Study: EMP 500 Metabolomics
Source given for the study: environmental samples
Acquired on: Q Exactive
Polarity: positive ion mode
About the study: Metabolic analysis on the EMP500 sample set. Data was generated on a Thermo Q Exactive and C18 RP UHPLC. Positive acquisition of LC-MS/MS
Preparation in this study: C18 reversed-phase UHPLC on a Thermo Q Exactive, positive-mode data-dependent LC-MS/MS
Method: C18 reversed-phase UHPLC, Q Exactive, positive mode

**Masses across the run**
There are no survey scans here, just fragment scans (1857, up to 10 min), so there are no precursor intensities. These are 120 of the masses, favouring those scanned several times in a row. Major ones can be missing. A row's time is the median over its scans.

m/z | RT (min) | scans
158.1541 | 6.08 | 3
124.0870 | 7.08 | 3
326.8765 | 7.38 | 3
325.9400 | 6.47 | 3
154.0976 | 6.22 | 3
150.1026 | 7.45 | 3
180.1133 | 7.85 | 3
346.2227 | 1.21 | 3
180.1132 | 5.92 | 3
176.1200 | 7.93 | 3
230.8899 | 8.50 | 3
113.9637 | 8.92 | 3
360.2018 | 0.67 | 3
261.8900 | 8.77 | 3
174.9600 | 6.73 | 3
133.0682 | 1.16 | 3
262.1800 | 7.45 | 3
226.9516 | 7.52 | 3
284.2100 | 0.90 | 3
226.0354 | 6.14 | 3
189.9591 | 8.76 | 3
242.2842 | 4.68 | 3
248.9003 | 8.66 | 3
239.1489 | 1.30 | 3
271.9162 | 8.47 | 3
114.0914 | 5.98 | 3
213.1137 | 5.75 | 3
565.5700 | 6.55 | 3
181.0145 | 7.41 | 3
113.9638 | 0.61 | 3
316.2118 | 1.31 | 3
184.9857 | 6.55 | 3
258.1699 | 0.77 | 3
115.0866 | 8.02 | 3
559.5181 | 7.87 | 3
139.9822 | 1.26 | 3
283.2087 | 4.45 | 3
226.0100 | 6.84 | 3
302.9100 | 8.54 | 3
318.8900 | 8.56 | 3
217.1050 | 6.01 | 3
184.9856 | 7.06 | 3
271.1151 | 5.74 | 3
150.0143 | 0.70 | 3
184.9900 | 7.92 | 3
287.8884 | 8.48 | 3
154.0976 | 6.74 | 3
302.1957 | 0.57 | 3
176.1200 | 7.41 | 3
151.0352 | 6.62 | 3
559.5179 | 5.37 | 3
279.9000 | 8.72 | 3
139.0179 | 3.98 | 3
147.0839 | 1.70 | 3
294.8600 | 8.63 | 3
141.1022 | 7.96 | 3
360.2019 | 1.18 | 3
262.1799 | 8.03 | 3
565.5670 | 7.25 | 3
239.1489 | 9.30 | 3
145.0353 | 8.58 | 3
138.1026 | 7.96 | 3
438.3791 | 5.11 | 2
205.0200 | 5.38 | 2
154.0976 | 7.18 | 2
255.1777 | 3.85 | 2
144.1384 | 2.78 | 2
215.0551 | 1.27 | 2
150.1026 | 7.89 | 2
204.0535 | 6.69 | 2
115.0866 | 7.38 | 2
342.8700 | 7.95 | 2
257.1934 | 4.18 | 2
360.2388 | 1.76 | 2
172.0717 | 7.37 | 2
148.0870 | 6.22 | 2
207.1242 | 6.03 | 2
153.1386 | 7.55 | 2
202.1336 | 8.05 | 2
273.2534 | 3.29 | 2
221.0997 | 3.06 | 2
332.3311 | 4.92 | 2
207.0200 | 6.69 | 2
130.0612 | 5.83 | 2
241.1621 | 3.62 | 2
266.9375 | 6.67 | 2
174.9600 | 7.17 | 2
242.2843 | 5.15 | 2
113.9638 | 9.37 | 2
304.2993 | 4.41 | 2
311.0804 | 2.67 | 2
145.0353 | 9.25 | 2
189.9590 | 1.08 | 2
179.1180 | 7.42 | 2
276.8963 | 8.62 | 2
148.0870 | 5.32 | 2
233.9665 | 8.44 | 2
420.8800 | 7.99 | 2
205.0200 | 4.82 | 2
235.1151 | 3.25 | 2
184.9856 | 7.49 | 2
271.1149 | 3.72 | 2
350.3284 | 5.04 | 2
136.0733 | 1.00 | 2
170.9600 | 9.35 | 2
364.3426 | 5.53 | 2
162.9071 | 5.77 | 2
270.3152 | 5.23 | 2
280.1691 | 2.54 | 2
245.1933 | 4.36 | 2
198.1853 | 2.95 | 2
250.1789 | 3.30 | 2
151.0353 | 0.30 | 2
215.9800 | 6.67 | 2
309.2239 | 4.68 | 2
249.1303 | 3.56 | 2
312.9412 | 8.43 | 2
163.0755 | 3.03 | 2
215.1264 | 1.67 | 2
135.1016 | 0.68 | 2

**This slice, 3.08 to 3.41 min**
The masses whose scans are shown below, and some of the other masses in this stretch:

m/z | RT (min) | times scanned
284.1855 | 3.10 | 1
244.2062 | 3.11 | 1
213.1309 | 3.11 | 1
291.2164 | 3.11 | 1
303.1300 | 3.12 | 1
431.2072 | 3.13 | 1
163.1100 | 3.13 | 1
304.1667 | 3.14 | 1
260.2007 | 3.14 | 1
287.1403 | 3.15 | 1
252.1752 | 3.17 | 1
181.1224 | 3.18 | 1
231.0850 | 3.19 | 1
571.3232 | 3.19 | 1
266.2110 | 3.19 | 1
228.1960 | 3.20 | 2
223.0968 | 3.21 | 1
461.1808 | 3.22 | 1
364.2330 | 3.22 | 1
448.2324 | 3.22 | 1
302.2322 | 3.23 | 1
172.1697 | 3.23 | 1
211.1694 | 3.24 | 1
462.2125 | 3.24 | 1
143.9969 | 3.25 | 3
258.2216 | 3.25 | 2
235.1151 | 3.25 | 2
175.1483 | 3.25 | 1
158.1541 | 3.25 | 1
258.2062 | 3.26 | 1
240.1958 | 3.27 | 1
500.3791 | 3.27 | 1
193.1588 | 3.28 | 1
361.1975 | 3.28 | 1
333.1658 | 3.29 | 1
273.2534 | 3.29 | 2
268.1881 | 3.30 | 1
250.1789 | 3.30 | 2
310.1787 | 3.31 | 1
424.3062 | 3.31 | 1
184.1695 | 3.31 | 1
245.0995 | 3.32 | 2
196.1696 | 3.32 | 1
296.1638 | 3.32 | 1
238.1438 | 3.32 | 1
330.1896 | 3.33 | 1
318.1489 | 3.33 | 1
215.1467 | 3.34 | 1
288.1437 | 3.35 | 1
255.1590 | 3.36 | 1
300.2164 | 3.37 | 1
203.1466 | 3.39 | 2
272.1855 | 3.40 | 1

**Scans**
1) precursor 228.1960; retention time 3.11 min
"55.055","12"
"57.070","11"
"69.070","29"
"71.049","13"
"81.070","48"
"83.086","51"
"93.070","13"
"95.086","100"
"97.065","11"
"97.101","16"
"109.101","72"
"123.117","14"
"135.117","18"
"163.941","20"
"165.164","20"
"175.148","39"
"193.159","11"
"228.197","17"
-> The ion is C13H26NO2+. Confidence 1.00.
Peak formulas, by exact mass: m/z 55.055 C4H7+; m/z 57.070 C4H9+; m/z 69.070 C5H9+; m/z 71.049 C4H7O+; m/z 81.070 C6H9+; m/z 83.086 C6H11+; m/z 93.070 C7H9+; m/z 95.086 C7H11+; m/z 97.065 C6H9O+; m/z 97.101 C7H13+; m/z 109.101 C8H13+; m/z 123.117 C9H15+; m/z 135.117 C10H15+; m/z 165.164 C12H21+; m/z 175.148 C13H19+; m/z 193.159 C13H21O+; m/z 228.197 C13H26NO2+ precursor

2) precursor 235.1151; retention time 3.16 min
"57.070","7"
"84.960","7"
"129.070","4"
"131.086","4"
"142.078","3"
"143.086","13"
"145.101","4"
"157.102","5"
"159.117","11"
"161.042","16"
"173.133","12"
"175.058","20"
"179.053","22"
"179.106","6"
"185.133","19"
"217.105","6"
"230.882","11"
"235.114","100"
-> The ion is C14H19OS+. Confidence 0.95.
Peak formulas, by exact mass: m/z 57.070 C4H9+; m/z 129.070 C10H9+; m/z 131.086 C10H11+; m/z 142.078 C11H10+•; m/z 143.086 C11H11+; m/z 145.101 C11H13+; m/z 157.102 C12H13+; m/z 159.117 C12H15+; m/z 161.042 C10H9S+; m/z 173.133 C13H17+; m/z 175.058 C11H11S+; m/z 179.053 C10H11OS+; m/z 185.133 C14H17+; m/z 217.105 C14H17S+; m/z 235.114 C14H19OS+ precursor

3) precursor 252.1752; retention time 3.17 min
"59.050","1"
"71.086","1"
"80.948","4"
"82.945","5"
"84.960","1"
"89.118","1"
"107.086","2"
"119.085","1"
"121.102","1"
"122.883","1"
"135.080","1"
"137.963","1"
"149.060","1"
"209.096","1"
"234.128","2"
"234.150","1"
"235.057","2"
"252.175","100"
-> Best ion formula, uncertain: C18H22N+. This ion alone may not settle the call.

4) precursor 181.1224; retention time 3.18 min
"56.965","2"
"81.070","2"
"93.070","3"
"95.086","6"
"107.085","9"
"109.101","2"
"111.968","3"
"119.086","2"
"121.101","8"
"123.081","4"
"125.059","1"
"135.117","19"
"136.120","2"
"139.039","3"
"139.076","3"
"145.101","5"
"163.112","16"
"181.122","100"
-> Likely Dihydroactinidiolide, CC1(C)CCCC2(C)OC(=O)C=C12 (C11H16O2, [M+H]+). Confidence 0.82. Likely class: Benzofurans.
Peak formulas, by exact mass: m/z 81.070 C6H9+; m/z 93.070 C7H9+; m/z 95.086 C7H11+; m/z 107.085 C8H11+; m/z 109.101 C8H13+; m/z 119.086 C9H11+; m/z 121.101 C9H13+; m/z 123.081 C8H11O+; m/z 125.059 C7H9O2+; m/z 135.117 C10H15+; m/z 139.076 C8H11O2+; m/z 145.101 C11H13+; m/z 163.112 C11H15O+; m/z 181.122 C11H17O2+ precursor
Chance of each structure for C11H16O2 [M+H]+: Dihydroactinidiolide, CC1(C)CCCC2(C)OC(=O)C=C12 (82%); not listed (18%)

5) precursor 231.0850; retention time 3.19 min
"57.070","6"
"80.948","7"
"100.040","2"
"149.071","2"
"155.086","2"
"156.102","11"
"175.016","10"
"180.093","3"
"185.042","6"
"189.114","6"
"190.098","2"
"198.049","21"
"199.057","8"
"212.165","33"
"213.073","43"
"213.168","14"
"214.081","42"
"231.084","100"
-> C14H15OS+; most likely C14H14OS as [M+H]+. No structure assigned. Confidence 0.81.
Peak formulas, by exact mass: m/z 57.070 C4H9+; m/z 155.086 C12H11+; m/z 185.042 C12H9S+; m/z 198.049 C13H10S+•; m/z 199.057 C13H11S+; m/z 213.073 C14H13S+; m/z 214.081 C14H14S+•; m/z 231.084 C14H15OS+ precursor

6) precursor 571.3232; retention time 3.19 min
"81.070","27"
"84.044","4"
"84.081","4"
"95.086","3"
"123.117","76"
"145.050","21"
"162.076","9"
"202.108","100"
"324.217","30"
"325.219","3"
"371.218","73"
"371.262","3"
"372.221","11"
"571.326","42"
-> By mass alone: 123.117 C9H15+, 81.070 C6H9+. No confident formula. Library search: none.

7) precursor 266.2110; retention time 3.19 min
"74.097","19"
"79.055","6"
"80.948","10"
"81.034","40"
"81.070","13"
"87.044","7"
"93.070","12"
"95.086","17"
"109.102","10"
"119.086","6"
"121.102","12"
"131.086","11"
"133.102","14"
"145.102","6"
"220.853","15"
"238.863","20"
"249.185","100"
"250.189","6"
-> The ion is C16H28NO2+. Confidence 0.99.
Peak formulas, by exact mass: m/z 79.055 C6H7+; m/z 81.034 C5H5O+; m/z 81.070 C6H9+; m/z 87.044 C4H7O2+; m/z 93.070 C7H9+; m/z 95.086 C7H11+; m/z 109.102 C8H13+; m/z 119.086 C9H11+; m/z 121.102 C9H13+; m/z 131.086 C10H11+; m/z 133.102 C10H13+; m/z 145.102 C11H13+; m/z 249.185 C16H25O2+

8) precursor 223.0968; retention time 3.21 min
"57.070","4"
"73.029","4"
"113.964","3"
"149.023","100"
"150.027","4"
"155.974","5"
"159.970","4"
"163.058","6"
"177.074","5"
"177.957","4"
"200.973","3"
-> C12H15O4+; most likely C12H14O4 as [M+H]+. No structure assigned. Confidence 0.86. Likely class: Benzene and substituted derivatives. A better scan would help confirm this.
Peak formulas, by exact mass: m/z 149.023 C8H5O3+
Chance of each structure for C12H14O4 [M+H]+: Monobutyl phthalate, CCCCOC(=O)c1ccccc1C(=O)O (9%); Diethyl phthalate, CCOC(=O)c1ccccc1C(=O)OCC (5%); not listed (86%)

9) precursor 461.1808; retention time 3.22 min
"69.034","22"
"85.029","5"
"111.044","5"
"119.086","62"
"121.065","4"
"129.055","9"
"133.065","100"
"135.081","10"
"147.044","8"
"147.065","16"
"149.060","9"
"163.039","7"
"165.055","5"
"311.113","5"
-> Best ion formula, uncertain: C24H29O9+. Confidence 0.51.
Peak formulas, by exact mass: m/z 69.034 C4H5O+; m/z 85.029 C4H5O2+; m/z 111.044 C6H7O2+; m/z 119.086 C9H11+; m/z 129.055 C6H9O3+; m/z 133.065 C9H9O+; m/z 135.081 C9H11O+; m/z 147.044 C9H7O2+; m/z 147.065 C6H11O4+; m/z 149.060 C9H9O2+; m/z 163.039 C9H7O3+; m/z 165.055 C9H9O3+; m/z 311.113 C15H19O7+

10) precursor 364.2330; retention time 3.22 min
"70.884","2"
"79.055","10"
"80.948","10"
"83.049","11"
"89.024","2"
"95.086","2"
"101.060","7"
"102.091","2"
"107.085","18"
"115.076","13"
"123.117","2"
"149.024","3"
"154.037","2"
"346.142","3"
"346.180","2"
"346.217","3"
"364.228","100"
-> Ranked ion formulas (unconfirmed): C17H34NO7+ 0.72. If C17H34NO7+: assigned ions: 149.024 C8H5O3+, 123.117 C9H15+, 115.076 C6H11O2+, 107.085 C8H11+, 101.060 C5H9O2+, 95.086 C7H11+, 89.024 C3H5O3+, 83.049 C5H7O+, 79.055 C6H7+. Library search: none.

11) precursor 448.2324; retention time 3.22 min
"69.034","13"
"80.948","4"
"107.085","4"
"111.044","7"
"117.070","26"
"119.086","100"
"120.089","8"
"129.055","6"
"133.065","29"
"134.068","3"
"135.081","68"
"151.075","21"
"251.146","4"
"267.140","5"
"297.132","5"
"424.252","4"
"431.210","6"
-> Best ion formula, uncertain: C24H34NO7+. Confidence 0.68.
Peak formulas, by exact mass: m/z 69.034 C4H5O+; m/z 111.044 C6H7O2+; m/z 117.070 C9H9+; m/z 119.086 C9H11+; m/z 129.055 C6H9O3+; m/z 133.065 C9H9O+; m/z 135.081 C9H11O+; m/z 151.075 C9H11O2+; m/z 267.140 C18H19O2+

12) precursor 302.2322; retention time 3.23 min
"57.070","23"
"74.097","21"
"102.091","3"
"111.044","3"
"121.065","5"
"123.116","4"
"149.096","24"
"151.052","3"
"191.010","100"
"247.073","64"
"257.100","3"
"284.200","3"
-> The ion is C16H32NO4+. A better scan would help confirm this. Some main peaks are unassigned, so the spectrum may be mixed.

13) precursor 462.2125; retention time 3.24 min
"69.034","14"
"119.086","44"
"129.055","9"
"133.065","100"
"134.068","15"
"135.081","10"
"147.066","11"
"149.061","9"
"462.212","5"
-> C24H32NO8+; most likely C24H28O8 as [M+NH4]+. No structure assigned. Confidence 0.84.
Peak formulas, by exact mass: m/z 69.034 C4H5O+; m/z 119.086 C9H11+; m/z 129.055 C6H9O3+; m/z 133.065 C9H9O+; m/z 135.081 C9H11O+; m/z 147.066 C6H11O4+; m/z 149.061 C9H9O2+; m/z 462.212 C24H32NO8+ precursor

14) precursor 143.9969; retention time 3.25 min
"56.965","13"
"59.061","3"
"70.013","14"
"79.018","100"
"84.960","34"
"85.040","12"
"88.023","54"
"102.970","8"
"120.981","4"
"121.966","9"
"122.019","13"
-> By mass alone: 79.018 C5H3O+. No confident formula. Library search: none.

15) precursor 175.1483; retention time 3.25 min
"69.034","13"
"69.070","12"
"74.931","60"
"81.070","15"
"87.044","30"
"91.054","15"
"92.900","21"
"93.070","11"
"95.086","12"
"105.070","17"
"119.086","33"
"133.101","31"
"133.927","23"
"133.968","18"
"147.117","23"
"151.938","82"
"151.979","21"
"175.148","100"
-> Best ion formula, uncertain: C13H19+. May be an in-source fragment.

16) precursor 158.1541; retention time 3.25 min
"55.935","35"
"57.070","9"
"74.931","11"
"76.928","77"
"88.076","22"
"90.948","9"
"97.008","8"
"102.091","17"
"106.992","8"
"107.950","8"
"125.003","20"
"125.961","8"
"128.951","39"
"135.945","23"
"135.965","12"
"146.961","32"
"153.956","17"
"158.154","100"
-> Best ion formula, uncertain: C9H20NO+. Some main peaks are unassigned, so the spectrum may be mixed.

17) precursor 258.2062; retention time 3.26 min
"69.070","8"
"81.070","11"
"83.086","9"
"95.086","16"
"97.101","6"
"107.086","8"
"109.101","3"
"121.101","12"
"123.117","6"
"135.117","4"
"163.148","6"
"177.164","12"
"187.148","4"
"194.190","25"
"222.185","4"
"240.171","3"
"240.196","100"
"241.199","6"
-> C14H28NO3+; most likely C14H27NO3 as [M+H]+. No structure assigned. Confidence 0.98.
Peak formulas, by exact mass: m/z 69.070 C5H9+; m/z 81.070 C6H9+; m/z 83.086 C6H11+; m/z 95.086 C7H11+; m/z 97.101 C7H13+; m/z 107.086 C8H11+; m/z 121.101 C9H13+; m/z 123.117 C9H15+; m/z 163.148 C12H19+; m/z 177.164 C13H21+; m/z 194.190 C13H24N+; m/z 240.196 C14H26NO2+
Chance of each structure for C14H27NO3 [M+H]+: 14-amino-14-oxotetradecanoic acid, NC(=O)CCCCCCCCCCCCC(=O)O (in silico) (16%); not listed (84%)

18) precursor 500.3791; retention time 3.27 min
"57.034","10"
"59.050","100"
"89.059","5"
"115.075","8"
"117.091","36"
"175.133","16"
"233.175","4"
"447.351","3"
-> Likely PPG (8), CC(O)COC(C)COC(C)COC(C)COC(C)COC(C)COC(C)COC(C)CO (C24H50O9, [M+NH4]+). Confidence 0.72.
Peak formulas, by exact mass: m/z 57.034 C3H5O+; m/z 59.050 C3H7O+; m/z 89.059 C4H9O2+ (piece *COC(C)CO); m/z 115.075 C6H11O2+; m/z 117.091 C6H13O2+; m/z 175.133 C9H19O3+
Chance of each structure for C24H50O9 [M+NH4]+: PPG (8), CC(O)COC(C)COC(C)COC(C)COC(C)COC(C)COC(C)COC(C)CO (72%); CC(O)COC(C)COC(C)COC(C)COCC(C)OCC(C)OCC(C)OCC(C)O (6%); not listed (22%)

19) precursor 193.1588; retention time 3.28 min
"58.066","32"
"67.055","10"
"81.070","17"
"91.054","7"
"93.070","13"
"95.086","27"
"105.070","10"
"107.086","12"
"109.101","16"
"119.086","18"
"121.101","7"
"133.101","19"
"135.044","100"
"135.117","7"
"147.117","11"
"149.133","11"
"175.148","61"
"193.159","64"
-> The ion is C13H21O+. May be an in-source fragment. Confidence 1.00.
Peak formulas, by exact mass: m/z 67.055 C5H7+; m/z 81.070 C6H9+; m/z 91.054 C7H7+; m/z 93.070 C7H9+; m/z 95.086 C7H11+; m/z 105.070 C8H9+; m/z 107.086 C8H11+; m/z 109.101 C8H13+; m/z 119.086 C9H11+; m/z 121.101 C9H13+; m/z 133.101 C10H13+; m/z 135.117 C10H15+; m/z 147.117 C11H15+; m/z 149.133 C11H17+; m/z 175.148 C13H19+; m/z 193.159 C13H21O+ precursor

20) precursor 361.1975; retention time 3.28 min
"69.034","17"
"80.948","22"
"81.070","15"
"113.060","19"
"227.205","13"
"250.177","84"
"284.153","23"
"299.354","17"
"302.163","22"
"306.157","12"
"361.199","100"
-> Best ion formula, uncertain: C19H30NaO5+. This ion alone may not settle the call. Confidence 0.79.
Peak formulas, by exact mass: m/z 69.034 C4H5O+; m/z 81.070 C6H9+; m/z 113.060 C6H9O2+; m/z 361.199 C19H30NaO5+ precursor

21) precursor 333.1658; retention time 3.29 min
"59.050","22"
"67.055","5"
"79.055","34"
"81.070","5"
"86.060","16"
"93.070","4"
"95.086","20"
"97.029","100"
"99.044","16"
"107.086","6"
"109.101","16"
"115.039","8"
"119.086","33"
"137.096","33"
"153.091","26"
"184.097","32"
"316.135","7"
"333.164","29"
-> Best ion formula, uncertain: C17H26NaO5+. This ion alone may not settle the call. Confidence 0.74.
Peak formulas, by exact mass: m/z 59.050 C3H7O+; m/z 67.055 C5H7+; m/z 79.055 C6H7+; m/z 81.070 C6H9+; m/z 93.070 C7H9+; m/z 95.086 C7H11+; m/z 97.029 C5H5O2+; m/z 99.044 C5H7O2+; m/z 107.086 C8H11+; m/z 109.101 C8H13+; m/z 115.039 C5H7O3+; m/z 119.086 C9H11+; m/z 137.096 C9H13O+; m/z 153.091 C9H13O2+; m/z 333.164 C17H26NaO5+ precursor

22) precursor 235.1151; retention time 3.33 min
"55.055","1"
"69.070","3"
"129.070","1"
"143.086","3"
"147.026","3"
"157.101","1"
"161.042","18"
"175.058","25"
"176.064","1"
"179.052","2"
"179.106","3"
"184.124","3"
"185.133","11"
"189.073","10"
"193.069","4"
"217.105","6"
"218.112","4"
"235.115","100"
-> The ion is C14H19OS+. Confidence 0.99.
Peak formulas, by exact mass: m/z 55.055 C4H7+; m/z 69.070 C5H9+; m/z 129.070 C10H9+; m/z 143.086 C11H11+; m/z 147.026 C9H7S+; m/z 157.101 C12H13+; m/z 161.042 C10H9S+; m/z 175.058 C11H11S+; m/z 179.052 C10H11OS+; m/z 185.133 C14H17+; m/z 189.073 C12H13S+; m/z 193.069 C11H13OS+; m/z 217.105 C14H17S+; m/z 218.112 C14H18S+•; m/z 235.115 C14H19OS+ precursor

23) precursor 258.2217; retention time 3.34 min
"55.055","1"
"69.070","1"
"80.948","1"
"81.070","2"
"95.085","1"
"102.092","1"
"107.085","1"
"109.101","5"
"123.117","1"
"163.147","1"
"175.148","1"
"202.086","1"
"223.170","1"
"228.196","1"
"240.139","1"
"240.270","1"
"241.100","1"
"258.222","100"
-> Best ion formula, uncertain: C18H28N+. Confidence 0.86.
Peak formulas, by exact mass: m/z 55.055 C4H7+; m/z 69.070 C5H9+; m/z 81.070 C6H9+; m/z 95.085 C7H11+; m/z 107.085 C8H11+; m/z 109.101 C8H13+; m/z 123.117 C9H15+; m/z 163.147 C12H19+; m/z 175.148 C13H19+; m/z 258.222 C18H28N+ precursor

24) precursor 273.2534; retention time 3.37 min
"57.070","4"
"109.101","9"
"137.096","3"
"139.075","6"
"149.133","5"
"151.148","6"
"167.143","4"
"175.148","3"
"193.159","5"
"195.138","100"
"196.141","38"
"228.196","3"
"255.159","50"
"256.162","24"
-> By mass alone: 151.148 C11H19+, 109.101 C8H13+. No confident formula. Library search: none.

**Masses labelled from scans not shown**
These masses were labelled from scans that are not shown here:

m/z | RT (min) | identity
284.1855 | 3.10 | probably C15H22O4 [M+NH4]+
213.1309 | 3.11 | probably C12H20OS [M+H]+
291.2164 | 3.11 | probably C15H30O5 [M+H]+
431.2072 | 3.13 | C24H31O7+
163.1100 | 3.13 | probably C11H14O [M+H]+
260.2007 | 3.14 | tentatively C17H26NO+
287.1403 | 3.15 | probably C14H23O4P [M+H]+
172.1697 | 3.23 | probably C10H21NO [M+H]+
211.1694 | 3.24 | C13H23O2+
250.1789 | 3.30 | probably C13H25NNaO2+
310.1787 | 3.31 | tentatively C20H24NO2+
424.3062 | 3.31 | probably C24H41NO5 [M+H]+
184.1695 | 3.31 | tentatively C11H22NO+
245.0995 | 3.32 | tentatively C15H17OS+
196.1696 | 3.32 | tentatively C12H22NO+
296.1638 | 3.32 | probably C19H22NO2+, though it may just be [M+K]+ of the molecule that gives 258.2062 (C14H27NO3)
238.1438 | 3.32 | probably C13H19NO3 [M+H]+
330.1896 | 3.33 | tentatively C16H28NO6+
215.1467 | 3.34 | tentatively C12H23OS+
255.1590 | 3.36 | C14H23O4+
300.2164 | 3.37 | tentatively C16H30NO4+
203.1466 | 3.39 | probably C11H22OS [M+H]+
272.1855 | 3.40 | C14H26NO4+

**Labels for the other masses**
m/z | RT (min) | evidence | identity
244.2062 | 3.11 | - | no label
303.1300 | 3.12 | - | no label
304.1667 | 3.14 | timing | probably [M+NH4]+ of the molecule that gives 287.1403 (C14H23O4P)
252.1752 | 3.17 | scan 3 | tentatively C18H22N+
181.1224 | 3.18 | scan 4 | likely Dihydroactinidiolide, C11H16O2 [M+H]+
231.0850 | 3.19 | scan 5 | probably C14H14OS [M+H]+
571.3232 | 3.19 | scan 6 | no label
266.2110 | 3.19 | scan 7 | C16H28NO2+
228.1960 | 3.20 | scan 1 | C13H26NO2+
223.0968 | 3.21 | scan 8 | probably C12H14O4 [M+H]+
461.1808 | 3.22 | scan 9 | tentatively C24H29O9+
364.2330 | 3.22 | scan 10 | no label
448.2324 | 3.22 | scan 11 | tentatively C24H34NO7+
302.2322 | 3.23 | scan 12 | probably C16H32NO4+ (the spectrum may be mixed)
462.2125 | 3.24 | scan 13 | probably C24H28O8 [M+NH4]+
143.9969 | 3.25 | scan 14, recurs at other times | no label (perhaps background, or a peak's tail)
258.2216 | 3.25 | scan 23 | tentatively C18H28N+
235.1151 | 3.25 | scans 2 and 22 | C14H19OS+
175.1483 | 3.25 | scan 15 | tentatively C13H19+
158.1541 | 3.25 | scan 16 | tentatively C9H20NO+ (the spectrum may be mixed)
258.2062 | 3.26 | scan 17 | probably C14H27NO3 [M+H]+
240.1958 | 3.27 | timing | probably [M+H-H2O]+ of the molecule that gives 258.2062 (C14H27NO3)
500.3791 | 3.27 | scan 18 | likely PPG (8), C24H50O9 [M+NH4]+, usually a lab contaminant
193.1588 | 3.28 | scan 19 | C13H21O+
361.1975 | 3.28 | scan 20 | tentatively C19H30NaO5+
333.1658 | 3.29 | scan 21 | tentatively C17H26NaO5+
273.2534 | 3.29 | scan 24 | no label
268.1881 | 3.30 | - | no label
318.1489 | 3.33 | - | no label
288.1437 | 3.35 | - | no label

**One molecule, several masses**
- At 3.15 min, 2 masses probably come from one molecule, C14H23O4P: 287.1403 [M+H]+ and 304.1667 [M+NH4]+.
- At 3.26 min, 2 masses probably come from one molecule, C14H27NO3: 258.2062 [M+H]+ and 240.1958 [M+H-H2O]+.